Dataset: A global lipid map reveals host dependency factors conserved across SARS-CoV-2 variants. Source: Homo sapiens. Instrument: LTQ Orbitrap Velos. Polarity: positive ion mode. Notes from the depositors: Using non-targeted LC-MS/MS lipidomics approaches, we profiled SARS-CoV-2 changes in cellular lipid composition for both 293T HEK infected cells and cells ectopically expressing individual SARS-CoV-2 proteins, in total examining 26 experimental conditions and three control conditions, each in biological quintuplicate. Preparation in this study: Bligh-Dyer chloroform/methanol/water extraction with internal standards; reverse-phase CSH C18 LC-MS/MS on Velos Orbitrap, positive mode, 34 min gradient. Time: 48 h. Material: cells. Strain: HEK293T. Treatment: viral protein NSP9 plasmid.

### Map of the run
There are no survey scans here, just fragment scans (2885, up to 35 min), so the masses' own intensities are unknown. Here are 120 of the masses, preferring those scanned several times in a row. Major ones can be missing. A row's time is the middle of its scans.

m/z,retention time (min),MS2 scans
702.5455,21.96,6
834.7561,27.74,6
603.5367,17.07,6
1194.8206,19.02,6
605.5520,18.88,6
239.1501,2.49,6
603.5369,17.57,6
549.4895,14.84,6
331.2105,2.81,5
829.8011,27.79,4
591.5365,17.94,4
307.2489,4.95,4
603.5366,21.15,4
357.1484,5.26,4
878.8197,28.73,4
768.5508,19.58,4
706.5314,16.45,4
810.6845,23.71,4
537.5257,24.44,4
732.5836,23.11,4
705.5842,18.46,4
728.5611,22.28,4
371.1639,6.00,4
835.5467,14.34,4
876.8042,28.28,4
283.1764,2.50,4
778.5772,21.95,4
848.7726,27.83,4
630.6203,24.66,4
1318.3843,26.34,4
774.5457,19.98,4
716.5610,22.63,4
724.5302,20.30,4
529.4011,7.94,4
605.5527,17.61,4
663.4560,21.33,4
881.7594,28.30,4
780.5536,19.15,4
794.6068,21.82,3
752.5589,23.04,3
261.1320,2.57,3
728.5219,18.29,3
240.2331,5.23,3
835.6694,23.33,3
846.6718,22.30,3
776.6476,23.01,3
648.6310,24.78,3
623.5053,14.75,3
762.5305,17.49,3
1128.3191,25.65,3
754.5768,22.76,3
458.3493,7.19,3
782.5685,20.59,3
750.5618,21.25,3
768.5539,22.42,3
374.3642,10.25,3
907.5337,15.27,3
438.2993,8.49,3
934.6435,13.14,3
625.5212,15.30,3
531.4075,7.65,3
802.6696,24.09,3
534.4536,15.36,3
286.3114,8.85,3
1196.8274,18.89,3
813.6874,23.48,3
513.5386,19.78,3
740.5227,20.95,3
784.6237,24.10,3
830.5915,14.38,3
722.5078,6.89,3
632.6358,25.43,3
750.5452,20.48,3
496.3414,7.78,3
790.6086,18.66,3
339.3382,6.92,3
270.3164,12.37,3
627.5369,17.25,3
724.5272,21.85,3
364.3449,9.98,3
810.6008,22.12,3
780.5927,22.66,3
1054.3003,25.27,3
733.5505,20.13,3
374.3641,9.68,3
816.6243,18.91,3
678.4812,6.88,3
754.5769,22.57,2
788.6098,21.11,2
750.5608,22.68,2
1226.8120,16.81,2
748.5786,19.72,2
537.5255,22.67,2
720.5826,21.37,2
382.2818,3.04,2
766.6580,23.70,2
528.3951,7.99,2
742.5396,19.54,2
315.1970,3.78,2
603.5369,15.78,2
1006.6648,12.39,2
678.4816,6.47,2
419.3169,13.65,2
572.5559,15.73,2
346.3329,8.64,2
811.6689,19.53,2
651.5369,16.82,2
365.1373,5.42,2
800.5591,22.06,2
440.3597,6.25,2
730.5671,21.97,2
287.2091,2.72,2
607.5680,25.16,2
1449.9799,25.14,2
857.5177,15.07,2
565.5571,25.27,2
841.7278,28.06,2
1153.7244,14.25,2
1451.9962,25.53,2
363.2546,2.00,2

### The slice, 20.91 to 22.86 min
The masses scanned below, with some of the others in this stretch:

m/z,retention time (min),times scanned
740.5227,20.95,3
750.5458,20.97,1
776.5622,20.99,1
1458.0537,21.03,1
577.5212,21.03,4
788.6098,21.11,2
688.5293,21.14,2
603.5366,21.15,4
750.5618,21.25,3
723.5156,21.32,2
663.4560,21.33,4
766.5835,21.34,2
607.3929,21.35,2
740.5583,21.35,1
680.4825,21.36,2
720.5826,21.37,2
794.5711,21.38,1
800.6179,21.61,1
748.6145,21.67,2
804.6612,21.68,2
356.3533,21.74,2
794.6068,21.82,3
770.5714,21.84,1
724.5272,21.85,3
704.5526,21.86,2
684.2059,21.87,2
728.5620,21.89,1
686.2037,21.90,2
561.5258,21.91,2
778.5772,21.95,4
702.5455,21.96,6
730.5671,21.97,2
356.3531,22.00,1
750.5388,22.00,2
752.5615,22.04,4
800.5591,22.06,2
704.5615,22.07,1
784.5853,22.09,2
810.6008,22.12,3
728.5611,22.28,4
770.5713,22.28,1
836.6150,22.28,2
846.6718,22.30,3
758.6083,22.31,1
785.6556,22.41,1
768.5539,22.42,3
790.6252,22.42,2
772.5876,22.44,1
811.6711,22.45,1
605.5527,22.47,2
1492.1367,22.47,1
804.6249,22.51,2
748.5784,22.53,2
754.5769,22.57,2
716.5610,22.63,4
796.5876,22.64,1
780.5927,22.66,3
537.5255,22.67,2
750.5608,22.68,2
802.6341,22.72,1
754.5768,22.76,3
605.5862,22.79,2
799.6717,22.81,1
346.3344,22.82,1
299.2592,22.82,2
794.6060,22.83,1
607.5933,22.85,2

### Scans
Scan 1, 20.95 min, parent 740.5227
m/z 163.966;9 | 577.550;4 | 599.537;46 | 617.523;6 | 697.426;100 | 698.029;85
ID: Composition C39H76NNaO8P+; not identified further. This scan alone may not settle the call. Much of the strong signal is not assigned to this ion.

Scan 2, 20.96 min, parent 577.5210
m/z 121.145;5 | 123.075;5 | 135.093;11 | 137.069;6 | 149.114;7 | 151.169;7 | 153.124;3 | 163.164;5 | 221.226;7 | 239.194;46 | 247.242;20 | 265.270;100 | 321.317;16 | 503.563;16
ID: Best ion formula, uncertain: C37H69O4+. Much of the strong signal is not assigned to this ion.

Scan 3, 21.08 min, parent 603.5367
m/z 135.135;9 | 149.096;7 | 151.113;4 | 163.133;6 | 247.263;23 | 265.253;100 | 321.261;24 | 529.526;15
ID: Best ion formula, uncertain: C39H71O4+. Confidence 0.79.
Peaks:
149.096 C10H13O+
163.133 C8H19O3+
265.253 C18H33O+

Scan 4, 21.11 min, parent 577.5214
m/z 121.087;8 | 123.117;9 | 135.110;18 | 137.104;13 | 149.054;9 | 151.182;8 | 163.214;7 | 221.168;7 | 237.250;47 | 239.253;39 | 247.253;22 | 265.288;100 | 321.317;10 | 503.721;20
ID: Best ion formula, uncertain: C37H69O4+. This scan alone may not settle the call. Much of the strong signal is not assigned to this ion.

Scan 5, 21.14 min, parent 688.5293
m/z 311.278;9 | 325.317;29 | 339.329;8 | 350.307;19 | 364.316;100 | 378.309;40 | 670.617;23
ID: Composition C38H75NO7P+; not identified further. This scan alone may not settle the call.

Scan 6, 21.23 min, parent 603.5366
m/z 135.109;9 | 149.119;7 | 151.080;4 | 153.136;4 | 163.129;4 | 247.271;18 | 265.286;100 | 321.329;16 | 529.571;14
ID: Composition C39H71O4+; not identified further. This scan alone may not settle the call. Much of the strong signal is not assigned to this ion.

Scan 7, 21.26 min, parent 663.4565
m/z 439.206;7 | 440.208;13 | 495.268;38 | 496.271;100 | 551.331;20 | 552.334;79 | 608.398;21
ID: Likely Tris(2,4-di-tert-butylphenyl)phosphate, CC(C)(C)c1ccc(OP(=O)(Oc2ccc(C(C)(C)C)cc2C(C)(C)C)Oc2ccc(C(C)(C)C)cc2C(C)(C)C)c(C(C)(C)C)c1 (C42H63O4P, [M+H]+).

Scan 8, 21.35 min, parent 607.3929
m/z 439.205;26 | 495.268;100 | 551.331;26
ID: Ion C38H56O4P+, likely [M+H]+ of C38H55O4P; structure open. Confidence 0.88. Class: Organic phosphoric acids and derivatives.
Peaks:
439.205 C26H32O4P+
495.268 C30H40O4P+
551.331 C34H48O4P+ (loss of C4H8)
Ranked candidates for C38H55O4P [M+H]+:
CC(C)(C)c1ccc(OP(=O)(Oc2ccc(C(C)(C)C)cc2C(C)(C)C)Oc2ccc(C(C)(C)C)cc2C(C)(C)C)cc1 (in silico) (0.16)
(2-tert-butylphenyl) bis(2,4-ditert-butylphenyl) phosphate, CC(C)(C)c1ccc(OP(=O)(Oc2ccccc2C(C)(C)C)Oc2ccc(C(C)(C)C)cc2C(C)(C)C)c(C(C)(C)C)c1 (0.04)
not listed (0.80)

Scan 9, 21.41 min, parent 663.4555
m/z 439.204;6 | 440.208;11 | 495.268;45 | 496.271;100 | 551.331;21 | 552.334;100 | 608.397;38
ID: Likely Tris(2,4-di-tert-butylphenyl)phosphate, CC(C)(C)c1ccc(OP(=O)(Oc2ccc(C(C)(C)C)cc2C(C)(C)C)Oc2ccc(C(C)(C)C)cc2C(C)(C)C)c(C(C)(C)C)c1 (C42H63O4P, [M+H]+).

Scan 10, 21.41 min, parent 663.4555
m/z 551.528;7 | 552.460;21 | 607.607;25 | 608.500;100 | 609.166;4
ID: Composition C42H64O4P+; not identified further. This scan alone may not settle the call. Much of the strong signal is not assigned to this ion.

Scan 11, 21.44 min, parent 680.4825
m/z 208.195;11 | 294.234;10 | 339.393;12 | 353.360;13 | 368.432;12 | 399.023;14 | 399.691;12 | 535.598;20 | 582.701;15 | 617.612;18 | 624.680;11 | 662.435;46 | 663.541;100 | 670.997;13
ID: Best ion formula, uncertain: C42H67NO4P+. Another ion of the same compound would help confirm this. Much of the strong signal is not assigned to this ion.

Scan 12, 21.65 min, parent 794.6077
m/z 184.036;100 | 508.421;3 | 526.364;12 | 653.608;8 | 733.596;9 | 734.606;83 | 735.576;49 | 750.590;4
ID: Best ion formula, uncertain: C46H85NO7P+. This scan alone may not settle the call.

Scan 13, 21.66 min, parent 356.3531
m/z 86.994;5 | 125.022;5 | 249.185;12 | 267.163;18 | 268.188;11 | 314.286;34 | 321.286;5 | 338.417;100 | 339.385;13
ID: Best ion formula, uncertain: C22H46NO2+. This scan alone may not settle the call. Much of the strong signal is not assigned to this ion.

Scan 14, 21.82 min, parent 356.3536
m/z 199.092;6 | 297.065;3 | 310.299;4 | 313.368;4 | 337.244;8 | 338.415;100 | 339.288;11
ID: Composition C22H46NO2+; not identified further. This scan alone may not settle the call. Much of the strong signal is not assigned to this ion.

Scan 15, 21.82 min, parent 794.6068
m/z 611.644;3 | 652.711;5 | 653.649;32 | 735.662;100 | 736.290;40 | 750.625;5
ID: Composition C44H86NNaO7P+; not identified further. This scan alone may not settle the call. Much of the strong signal is not assigned to this ion.

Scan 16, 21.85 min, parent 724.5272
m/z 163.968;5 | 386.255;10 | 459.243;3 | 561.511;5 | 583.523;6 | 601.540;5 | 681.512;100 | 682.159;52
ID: Composition C39H76NNaO7P+; not identified further. This scan alone may not settle the call.

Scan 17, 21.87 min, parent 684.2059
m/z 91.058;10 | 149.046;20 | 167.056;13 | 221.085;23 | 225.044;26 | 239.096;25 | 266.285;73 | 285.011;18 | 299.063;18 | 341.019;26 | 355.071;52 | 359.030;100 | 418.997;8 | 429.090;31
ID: Reads as siloxane background ion. Confidence 0.95.

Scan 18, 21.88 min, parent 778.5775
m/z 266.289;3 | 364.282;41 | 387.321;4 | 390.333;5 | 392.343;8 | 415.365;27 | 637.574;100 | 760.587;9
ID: Best ion formula, uncertain: C45H81NO7P+.

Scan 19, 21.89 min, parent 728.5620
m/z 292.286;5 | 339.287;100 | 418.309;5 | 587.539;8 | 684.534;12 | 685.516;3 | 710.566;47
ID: Composition C41H79NO7P+; not identified further.

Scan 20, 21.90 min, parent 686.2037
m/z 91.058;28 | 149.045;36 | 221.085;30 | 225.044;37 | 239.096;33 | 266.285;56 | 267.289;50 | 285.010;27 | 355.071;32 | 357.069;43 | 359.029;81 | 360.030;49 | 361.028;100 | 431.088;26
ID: Reads as siloxane background ion. Confidence 0.95.

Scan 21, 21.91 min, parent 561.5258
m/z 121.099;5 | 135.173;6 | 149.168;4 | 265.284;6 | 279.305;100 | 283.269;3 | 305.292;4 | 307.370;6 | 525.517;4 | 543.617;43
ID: Ion C37H69O3+, likely [M+H]+ of C37H68O3; structure open. This scan alone may not settle the call. Confidence 0.76.
Peaks:
279.305 C20H39+

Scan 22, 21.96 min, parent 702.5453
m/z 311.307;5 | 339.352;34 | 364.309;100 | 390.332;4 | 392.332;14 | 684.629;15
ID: Best ion formula, uncertain: C39H77NO7P+.

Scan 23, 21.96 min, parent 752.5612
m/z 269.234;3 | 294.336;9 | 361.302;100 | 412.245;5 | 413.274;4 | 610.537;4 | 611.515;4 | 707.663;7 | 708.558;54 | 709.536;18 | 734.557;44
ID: Best ion formula, uncertain: C43H79NO7P+.

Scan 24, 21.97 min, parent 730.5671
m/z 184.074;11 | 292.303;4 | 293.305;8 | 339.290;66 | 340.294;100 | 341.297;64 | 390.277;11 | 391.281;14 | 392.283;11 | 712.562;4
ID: Best ion formula, uncertain: C41H79NO7P+. The selected precursor is its M+2 isotope peak.

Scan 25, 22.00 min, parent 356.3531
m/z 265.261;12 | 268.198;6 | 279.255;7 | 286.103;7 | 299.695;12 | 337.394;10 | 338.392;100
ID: Best ion formula, uncertain: C22H46NO2+. Much of the strong signal is not assigned to this ion.

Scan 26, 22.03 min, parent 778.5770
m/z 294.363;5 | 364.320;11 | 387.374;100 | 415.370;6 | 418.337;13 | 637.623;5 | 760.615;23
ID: Best ion formula, uncertain: C45H81NO7P+. This scan alone may not settle the call.

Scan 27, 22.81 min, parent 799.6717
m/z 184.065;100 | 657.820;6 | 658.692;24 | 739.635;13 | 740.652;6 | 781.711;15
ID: Ion C46H92N2O6P+, likely [M+H]+ of C46H91N2O6P; structure open. This scan alone may not settle the call. Confidence 0.85.

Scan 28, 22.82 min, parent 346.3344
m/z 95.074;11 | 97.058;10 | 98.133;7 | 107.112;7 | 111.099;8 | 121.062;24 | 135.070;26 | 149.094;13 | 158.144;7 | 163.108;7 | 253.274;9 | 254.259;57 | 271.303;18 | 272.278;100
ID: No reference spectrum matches. No formula scored well. Mass differences fit C2H5NO2 to 271.303.

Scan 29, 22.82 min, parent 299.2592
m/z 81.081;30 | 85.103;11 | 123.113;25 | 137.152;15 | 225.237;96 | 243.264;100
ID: Composition C18H35O3+; not identified further. This scan alone may not settle the call. Much of the strong signal is not assigned to this ion.

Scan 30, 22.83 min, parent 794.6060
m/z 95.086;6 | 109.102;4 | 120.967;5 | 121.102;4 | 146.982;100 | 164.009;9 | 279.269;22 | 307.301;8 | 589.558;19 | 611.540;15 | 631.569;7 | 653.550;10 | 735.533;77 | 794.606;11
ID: A weak lead: PC O-36:2, C44H86NO7P, [M+Na]+. Confidence 0.64.
Peaks:
95.086 C7H11+
109.102 C8H13+
121.102 C9H13+
146.982 C2H5NaO4P+
164.009 C2H8NNaO4P+
279.269 C19H35O+
307.301 C21H39O+
589.558 C39H73O3+
611.540 C39H72NaO3+
631.569 C41H75O4+
735.533 C41H77NaO7P+ (loss of C3H9N)
794.606 C44H86NNaO7P+ precursor

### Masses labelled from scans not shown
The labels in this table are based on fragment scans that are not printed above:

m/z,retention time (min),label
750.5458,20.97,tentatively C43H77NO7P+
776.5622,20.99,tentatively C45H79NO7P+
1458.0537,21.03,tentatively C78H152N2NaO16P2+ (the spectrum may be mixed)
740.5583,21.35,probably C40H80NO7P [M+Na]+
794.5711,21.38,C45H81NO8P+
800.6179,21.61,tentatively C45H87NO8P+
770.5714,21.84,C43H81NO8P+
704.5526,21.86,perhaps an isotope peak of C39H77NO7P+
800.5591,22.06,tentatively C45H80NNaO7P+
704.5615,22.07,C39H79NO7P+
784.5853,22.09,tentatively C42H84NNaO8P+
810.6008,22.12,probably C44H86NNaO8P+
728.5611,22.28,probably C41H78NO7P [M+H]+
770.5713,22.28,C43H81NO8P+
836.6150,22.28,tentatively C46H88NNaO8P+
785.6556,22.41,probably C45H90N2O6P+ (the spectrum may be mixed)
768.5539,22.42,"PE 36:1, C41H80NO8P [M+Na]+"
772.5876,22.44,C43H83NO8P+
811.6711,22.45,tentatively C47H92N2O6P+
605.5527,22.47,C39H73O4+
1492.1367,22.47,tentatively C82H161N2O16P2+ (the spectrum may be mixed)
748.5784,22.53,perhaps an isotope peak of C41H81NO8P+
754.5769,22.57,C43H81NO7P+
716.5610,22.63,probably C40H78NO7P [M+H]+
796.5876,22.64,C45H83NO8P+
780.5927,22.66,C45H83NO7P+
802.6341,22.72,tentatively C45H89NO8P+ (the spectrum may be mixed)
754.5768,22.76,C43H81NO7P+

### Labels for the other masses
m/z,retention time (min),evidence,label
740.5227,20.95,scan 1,probably C39H76NNaO8P+ (the spectrum may be mixed)
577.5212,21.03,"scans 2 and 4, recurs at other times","tentatively C37H69O4+ (the spectrum may be mixed) (perhaps background, or a peak's tail)"
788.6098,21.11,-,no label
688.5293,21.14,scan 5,probably C38H75NO7P+
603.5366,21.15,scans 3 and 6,tentatively C39H71O4+
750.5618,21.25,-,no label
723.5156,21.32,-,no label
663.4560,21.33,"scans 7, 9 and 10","likely Tris(2,4-di-tert-butylphenyl)phosphate, C42H63O4P [M+H]+, usually a lab contaminant"
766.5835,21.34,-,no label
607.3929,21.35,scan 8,probably C38H55O4P [M+H]+
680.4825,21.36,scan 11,tentatively C42H67NO4P+ (the spectrum may be mixed)
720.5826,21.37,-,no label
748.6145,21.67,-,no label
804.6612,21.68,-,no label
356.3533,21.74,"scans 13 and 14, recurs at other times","tentatively C22H46NO2+ (the spectrum may be mixed) (perhaps background, or a peak's tail)"
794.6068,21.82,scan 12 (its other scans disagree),tentatively C46H85NO7P+
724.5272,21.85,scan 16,probably C39H76NNaO7P+
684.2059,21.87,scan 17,probably a siloxane background ion
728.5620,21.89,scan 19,probably C41H79NO7P+
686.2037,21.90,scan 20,probably a siloxane background ion
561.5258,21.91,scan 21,probably C37H68O3 [M+H]+
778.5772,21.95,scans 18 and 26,tentatively C45H81NO7P+
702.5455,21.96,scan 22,tentatively C39H77NO7P+
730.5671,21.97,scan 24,perhaps an isotope peak of C41H79NO7P+
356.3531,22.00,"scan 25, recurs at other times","tentatively C22H46NO2+ (the spectrum may be mixed) (perhaps background, or a peak's tail)"
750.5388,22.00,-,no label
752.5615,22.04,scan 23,tentatively C43H79NO7P+
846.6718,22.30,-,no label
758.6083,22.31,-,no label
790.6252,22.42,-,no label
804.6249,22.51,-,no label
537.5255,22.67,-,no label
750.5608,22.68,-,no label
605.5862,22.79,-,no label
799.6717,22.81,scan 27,probably C46H91N2O6P [M+H]+
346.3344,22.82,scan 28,no label
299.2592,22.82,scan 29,probably C18H35O3+ (the spectrum may be mixed)
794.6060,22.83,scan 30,"tentatively PC O-36:2, C44H86NO7P [M+Na]+"
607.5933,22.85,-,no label